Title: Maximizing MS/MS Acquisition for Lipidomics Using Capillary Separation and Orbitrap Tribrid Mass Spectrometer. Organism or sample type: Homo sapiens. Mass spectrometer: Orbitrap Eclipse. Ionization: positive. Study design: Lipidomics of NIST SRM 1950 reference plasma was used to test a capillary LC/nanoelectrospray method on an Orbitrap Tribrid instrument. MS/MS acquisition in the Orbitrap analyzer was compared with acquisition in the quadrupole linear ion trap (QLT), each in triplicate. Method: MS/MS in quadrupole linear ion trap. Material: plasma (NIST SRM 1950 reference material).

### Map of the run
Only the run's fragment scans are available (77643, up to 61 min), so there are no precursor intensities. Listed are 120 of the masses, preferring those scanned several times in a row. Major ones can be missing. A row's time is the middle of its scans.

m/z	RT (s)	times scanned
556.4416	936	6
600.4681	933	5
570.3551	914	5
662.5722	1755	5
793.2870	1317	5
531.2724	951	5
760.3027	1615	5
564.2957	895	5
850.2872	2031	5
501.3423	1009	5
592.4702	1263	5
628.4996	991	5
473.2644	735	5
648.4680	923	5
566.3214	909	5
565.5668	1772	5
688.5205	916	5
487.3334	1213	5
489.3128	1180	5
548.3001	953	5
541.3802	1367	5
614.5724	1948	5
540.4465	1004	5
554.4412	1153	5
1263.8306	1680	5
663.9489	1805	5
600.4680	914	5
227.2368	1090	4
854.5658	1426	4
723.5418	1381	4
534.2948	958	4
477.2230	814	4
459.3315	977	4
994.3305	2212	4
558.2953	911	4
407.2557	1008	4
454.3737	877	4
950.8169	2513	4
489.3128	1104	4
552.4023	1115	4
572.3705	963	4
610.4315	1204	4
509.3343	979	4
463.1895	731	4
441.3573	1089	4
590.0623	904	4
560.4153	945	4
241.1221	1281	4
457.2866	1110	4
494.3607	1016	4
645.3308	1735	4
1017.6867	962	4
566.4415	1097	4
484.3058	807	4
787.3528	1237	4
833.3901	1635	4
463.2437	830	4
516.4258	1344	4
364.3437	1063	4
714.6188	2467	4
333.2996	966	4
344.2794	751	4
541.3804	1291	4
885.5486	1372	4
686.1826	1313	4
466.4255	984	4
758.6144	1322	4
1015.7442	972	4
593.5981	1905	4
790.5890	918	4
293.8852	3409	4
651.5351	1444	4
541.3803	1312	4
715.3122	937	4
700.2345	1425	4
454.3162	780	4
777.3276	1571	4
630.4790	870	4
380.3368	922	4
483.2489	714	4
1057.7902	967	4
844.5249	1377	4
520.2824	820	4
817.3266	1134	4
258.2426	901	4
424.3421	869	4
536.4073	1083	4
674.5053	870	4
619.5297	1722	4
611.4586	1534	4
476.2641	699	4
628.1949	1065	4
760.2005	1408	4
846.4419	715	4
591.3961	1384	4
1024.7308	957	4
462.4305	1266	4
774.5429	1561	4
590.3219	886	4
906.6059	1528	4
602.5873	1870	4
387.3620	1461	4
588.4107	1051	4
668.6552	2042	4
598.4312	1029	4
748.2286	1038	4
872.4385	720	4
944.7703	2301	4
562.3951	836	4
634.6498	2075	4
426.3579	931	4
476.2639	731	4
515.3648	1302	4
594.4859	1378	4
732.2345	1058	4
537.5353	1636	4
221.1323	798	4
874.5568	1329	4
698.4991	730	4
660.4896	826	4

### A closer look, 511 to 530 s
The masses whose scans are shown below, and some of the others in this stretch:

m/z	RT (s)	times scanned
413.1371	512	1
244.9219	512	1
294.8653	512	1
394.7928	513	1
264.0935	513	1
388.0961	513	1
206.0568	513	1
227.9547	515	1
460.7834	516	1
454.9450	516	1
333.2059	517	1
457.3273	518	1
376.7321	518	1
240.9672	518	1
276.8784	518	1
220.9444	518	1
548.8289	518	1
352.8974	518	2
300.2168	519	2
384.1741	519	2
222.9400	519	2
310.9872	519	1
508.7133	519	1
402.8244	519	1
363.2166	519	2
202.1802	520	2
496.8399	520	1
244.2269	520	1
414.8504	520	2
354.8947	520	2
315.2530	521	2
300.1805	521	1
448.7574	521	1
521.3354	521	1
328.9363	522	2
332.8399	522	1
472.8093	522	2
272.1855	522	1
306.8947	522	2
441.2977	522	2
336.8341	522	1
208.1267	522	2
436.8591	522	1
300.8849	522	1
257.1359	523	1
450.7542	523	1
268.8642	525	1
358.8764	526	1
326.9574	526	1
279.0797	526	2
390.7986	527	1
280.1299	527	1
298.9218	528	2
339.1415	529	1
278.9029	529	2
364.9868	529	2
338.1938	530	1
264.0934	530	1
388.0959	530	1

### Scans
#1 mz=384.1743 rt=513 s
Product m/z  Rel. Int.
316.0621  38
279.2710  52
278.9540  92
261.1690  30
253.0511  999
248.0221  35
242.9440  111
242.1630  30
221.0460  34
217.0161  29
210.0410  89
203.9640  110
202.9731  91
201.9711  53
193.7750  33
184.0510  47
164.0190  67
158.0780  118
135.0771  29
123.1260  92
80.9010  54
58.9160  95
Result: Ion formula C21H26N3O2S+; adduct and structure open. This scan alone may not settle the call. Some main peaks are unassigned, so the spectrum may be mixed.

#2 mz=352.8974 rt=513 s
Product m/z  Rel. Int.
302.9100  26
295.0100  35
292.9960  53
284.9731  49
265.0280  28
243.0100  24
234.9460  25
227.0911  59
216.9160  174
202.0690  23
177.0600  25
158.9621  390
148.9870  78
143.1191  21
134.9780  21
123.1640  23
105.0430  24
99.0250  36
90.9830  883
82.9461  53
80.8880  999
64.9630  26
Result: Likely inorganic or metal-containing ion.

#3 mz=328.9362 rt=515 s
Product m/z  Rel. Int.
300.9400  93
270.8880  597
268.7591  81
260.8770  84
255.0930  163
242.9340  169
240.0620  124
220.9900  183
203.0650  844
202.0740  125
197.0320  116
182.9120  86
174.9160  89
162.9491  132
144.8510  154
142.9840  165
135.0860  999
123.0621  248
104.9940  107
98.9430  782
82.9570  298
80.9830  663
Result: Neutral losses: C3H2O3 to 242.9340.

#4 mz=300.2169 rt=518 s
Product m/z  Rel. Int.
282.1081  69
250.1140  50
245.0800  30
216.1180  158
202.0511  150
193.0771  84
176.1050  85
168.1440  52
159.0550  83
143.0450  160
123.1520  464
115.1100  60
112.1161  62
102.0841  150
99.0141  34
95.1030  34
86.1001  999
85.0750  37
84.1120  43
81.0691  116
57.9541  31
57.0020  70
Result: Ion formula C16H30NO4+; adduct and structure open. This scan alone may not settle the call. Some main peaks are unassigned, so the spectrum may be mixed.

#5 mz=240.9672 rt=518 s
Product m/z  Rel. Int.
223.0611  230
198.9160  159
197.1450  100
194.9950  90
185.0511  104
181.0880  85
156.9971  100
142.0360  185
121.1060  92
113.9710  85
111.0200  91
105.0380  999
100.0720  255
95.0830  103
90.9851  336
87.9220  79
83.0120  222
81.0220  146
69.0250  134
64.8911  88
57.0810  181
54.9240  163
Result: Probably not a sample metabolite as such: salt cluster ion, C4H3O4F3Na3+. This scan alone may not settle the call.

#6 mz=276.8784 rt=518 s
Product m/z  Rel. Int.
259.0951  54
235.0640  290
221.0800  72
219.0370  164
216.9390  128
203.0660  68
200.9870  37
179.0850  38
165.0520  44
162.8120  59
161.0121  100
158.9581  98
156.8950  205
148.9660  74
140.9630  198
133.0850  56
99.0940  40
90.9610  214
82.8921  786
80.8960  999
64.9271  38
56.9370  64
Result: Likely inorganic or metal-containing ion.

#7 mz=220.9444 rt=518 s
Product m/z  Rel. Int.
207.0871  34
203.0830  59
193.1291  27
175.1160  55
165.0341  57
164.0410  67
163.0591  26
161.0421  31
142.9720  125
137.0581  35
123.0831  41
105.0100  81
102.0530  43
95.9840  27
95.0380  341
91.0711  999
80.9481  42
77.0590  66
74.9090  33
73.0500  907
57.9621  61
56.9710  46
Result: Likely siloxane background ion. This scan alone may not settle the call.

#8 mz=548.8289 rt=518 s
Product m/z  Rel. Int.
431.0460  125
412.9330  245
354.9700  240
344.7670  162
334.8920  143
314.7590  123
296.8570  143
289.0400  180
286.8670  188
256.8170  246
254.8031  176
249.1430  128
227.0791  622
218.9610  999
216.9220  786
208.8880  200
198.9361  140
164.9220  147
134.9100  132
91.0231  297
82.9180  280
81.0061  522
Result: Likely inorganic or metal-containing ion.

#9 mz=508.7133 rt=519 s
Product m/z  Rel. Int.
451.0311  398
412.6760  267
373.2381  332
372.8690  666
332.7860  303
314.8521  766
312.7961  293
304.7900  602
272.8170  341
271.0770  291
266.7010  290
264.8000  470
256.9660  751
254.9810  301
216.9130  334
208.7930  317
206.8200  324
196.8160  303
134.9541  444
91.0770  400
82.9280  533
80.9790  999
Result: Likely inorganic or metal-containing ion.

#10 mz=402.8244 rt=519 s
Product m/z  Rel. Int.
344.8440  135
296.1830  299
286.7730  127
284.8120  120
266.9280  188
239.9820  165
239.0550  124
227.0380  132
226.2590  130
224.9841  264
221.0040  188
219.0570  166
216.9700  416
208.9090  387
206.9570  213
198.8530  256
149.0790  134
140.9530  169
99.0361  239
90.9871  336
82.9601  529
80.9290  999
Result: Likely inorganic or metal-containing ion. This scan alone may not settle the call.

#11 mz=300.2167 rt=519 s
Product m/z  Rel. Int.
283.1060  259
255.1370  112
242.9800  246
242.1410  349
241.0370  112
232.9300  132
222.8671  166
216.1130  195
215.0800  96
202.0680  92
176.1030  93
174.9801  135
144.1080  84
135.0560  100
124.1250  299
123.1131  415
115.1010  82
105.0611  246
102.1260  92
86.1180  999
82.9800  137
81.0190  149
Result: Tentative composition C16H30NO4+. Some main peaks are unassigned, so the spectrum may be mixed.

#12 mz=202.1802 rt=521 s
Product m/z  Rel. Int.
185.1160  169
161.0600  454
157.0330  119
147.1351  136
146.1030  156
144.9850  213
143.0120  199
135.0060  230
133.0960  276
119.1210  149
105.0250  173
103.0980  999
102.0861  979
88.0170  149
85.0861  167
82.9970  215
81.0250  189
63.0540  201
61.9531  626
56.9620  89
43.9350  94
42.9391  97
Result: Tentative composition C11H24NO2+. Some main peaks are unassigned, so the spectrum may be mixed.

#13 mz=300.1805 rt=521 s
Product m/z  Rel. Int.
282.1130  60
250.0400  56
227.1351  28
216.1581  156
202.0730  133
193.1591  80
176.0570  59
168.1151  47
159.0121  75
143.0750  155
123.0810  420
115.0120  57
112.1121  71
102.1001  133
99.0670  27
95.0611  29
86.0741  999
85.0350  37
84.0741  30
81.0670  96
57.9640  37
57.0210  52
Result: Tentative composition C15H26NO5+. This scan alone may not settle the call.

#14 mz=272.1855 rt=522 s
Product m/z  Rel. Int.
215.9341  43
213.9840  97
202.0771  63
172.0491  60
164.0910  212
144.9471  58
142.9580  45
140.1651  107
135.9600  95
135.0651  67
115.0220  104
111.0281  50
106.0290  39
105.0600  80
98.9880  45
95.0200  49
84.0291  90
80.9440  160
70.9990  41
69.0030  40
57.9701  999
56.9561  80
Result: Tentative composition C14H26NO4+. Some main peaks are unassigned, so the spectrum may be mixed.

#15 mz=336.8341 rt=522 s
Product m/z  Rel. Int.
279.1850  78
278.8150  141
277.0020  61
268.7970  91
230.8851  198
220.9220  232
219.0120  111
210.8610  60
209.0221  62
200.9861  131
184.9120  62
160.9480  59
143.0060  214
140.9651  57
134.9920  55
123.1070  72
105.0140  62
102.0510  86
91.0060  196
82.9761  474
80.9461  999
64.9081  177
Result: Likely inorganic or metal-containing ion.

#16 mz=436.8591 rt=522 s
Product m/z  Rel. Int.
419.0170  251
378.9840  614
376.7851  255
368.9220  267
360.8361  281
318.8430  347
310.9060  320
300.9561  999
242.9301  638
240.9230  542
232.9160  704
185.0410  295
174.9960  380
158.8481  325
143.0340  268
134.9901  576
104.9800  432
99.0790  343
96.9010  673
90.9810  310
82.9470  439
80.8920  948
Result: Likely inorganic or metal-containing ion.

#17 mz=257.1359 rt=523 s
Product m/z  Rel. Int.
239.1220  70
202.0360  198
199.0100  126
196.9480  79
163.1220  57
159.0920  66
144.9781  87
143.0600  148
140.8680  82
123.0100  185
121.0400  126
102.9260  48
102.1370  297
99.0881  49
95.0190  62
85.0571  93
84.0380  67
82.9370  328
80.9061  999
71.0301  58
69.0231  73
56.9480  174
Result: No confident match or formula.

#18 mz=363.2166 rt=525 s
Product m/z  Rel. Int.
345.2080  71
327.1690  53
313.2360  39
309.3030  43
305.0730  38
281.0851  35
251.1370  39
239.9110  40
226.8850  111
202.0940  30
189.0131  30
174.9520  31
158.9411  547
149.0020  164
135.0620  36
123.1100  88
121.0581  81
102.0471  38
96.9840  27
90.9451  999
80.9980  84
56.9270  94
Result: Tentative composition C21H31O5+. Some main peaks are unassigned, so the spectrum may be mixed.

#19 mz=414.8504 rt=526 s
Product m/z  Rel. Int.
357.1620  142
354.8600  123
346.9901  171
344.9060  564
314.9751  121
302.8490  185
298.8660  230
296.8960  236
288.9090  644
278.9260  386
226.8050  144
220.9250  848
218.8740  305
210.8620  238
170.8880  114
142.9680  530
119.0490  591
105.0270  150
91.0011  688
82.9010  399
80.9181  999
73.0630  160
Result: Likely inorganic or metal-containing ion.

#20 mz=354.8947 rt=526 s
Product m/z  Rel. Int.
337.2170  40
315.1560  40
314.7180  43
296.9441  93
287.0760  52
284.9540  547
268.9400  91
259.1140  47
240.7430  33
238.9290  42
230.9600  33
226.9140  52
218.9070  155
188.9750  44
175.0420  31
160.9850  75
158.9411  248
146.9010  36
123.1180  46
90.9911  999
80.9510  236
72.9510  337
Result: Likely inorganic or metal-containing ion.

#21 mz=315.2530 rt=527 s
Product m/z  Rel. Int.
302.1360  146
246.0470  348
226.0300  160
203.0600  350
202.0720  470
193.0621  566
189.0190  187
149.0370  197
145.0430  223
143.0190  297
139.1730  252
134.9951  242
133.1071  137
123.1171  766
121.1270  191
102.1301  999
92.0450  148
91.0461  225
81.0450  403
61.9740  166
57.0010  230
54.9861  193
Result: Tentative composition C18H35O4+. Some main peaks are unassigned, so the spectrum may be mixed.

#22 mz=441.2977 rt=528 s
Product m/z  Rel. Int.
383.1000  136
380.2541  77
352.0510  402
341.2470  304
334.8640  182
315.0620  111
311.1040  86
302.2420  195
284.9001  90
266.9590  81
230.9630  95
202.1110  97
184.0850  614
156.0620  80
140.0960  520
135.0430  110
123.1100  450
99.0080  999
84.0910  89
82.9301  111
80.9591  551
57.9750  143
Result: Unassigned.

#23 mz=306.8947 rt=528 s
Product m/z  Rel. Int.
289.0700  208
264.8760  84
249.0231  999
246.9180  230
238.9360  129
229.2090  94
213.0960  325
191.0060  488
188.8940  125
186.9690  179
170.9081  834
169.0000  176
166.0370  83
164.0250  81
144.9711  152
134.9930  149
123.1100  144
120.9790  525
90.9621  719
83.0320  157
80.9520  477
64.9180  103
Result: No confident match or formula.

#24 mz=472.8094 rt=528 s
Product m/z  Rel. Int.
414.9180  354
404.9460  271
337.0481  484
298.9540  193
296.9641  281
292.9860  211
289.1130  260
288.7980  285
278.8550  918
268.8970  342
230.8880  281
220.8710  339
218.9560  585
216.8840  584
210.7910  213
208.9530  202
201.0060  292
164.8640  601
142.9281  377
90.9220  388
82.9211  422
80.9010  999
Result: Likely inorganic or metal-containing ion.

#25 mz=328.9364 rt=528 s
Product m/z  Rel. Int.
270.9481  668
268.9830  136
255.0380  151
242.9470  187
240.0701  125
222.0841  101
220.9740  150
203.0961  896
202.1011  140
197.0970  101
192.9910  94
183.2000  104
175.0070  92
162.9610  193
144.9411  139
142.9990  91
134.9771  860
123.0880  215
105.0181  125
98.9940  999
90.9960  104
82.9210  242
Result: No annotation.

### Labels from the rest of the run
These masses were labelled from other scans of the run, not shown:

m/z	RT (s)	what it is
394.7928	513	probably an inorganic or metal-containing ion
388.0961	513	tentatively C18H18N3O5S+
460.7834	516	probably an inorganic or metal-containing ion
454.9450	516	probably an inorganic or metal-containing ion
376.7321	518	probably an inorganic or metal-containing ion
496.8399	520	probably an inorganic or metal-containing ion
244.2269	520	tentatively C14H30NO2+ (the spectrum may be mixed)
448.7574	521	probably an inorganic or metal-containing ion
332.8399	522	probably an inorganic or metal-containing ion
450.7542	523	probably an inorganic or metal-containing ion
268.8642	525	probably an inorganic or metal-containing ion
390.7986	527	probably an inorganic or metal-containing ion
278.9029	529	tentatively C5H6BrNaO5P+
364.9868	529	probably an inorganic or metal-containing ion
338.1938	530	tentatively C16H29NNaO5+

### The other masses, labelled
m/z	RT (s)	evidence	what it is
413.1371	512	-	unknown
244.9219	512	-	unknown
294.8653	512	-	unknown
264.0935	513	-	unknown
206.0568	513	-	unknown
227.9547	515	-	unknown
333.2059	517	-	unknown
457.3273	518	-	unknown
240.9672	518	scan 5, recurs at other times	probably a salt cluster ion (perhaps background, or a peak's tail)
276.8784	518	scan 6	probably an inorganic or metal-containing ion
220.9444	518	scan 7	probably a siloxane background ion
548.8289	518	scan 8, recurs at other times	probably an inorganic or metal-containing ion (perhaps background, or a peak's tail)
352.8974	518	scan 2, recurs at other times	probably an inorganic or metal-containing ion (perhaps background, or a peak's tail)
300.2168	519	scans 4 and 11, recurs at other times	probably C16H30NO4+ (the spectrum may be mixed) (perhaps background, or a peak's tail)
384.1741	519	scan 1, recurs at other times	probably C21H26N3O2S+ (the spectrum may be mixed) (perhaps background, or a peak's tail)
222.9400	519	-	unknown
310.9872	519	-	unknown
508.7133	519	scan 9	probably an inorganic or metal-containing ion
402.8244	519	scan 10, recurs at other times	probably an inorganic or metal-containing ion (perhaps background, or a peak's tail)
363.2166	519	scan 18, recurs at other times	tentatively C21H31O5+ (the spectrum may be mixed) (perhaps background, or a peak's tail)
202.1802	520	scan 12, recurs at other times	tentatively C11H24NO2+ (the spectrum may be mixed) (perhaps background, or a peak's tail)
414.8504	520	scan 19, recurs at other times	probably an inorganic or metal-containing ion (perhaps background, or a peak's tail)
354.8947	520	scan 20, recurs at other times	probably an inorganic or metal-containing ion (perhaps background, or a peak's tail)
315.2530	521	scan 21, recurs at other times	tentatively C18H35O4+ (the spectrum may be mixed) (perhaps background, or a peak's tail)
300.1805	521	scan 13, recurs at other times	tentatively C15H26NO5+ (perhaps background, or a peak's tail)
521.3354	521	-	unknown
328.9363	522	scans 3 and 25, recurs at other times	unknown (perhaps background, or a peak's tail)
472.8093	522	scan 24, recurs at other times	probably an inorganic or metal-containing ion (perhaps background, or a peak's tail)
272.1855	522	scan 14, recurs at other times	tentatively C14H26NO4+ (the spectrum may be mixed) (perhaps background, or a peak's tail)
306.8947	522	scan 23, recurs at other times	unknown (perhaps background, or a peak's tail)
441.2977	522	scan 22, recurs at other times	unknown (perhaps background, or a peak's tail)
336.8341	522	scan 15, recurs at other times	probably an inorganic or metal-containing ion (perhaps background, or a peak's tail)
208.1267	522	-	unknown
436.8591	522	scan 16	probably an inorganic or metal-containing ion
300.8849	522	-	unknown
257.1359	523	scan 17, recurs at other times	unknown (perhaps background, or a peak's tail)
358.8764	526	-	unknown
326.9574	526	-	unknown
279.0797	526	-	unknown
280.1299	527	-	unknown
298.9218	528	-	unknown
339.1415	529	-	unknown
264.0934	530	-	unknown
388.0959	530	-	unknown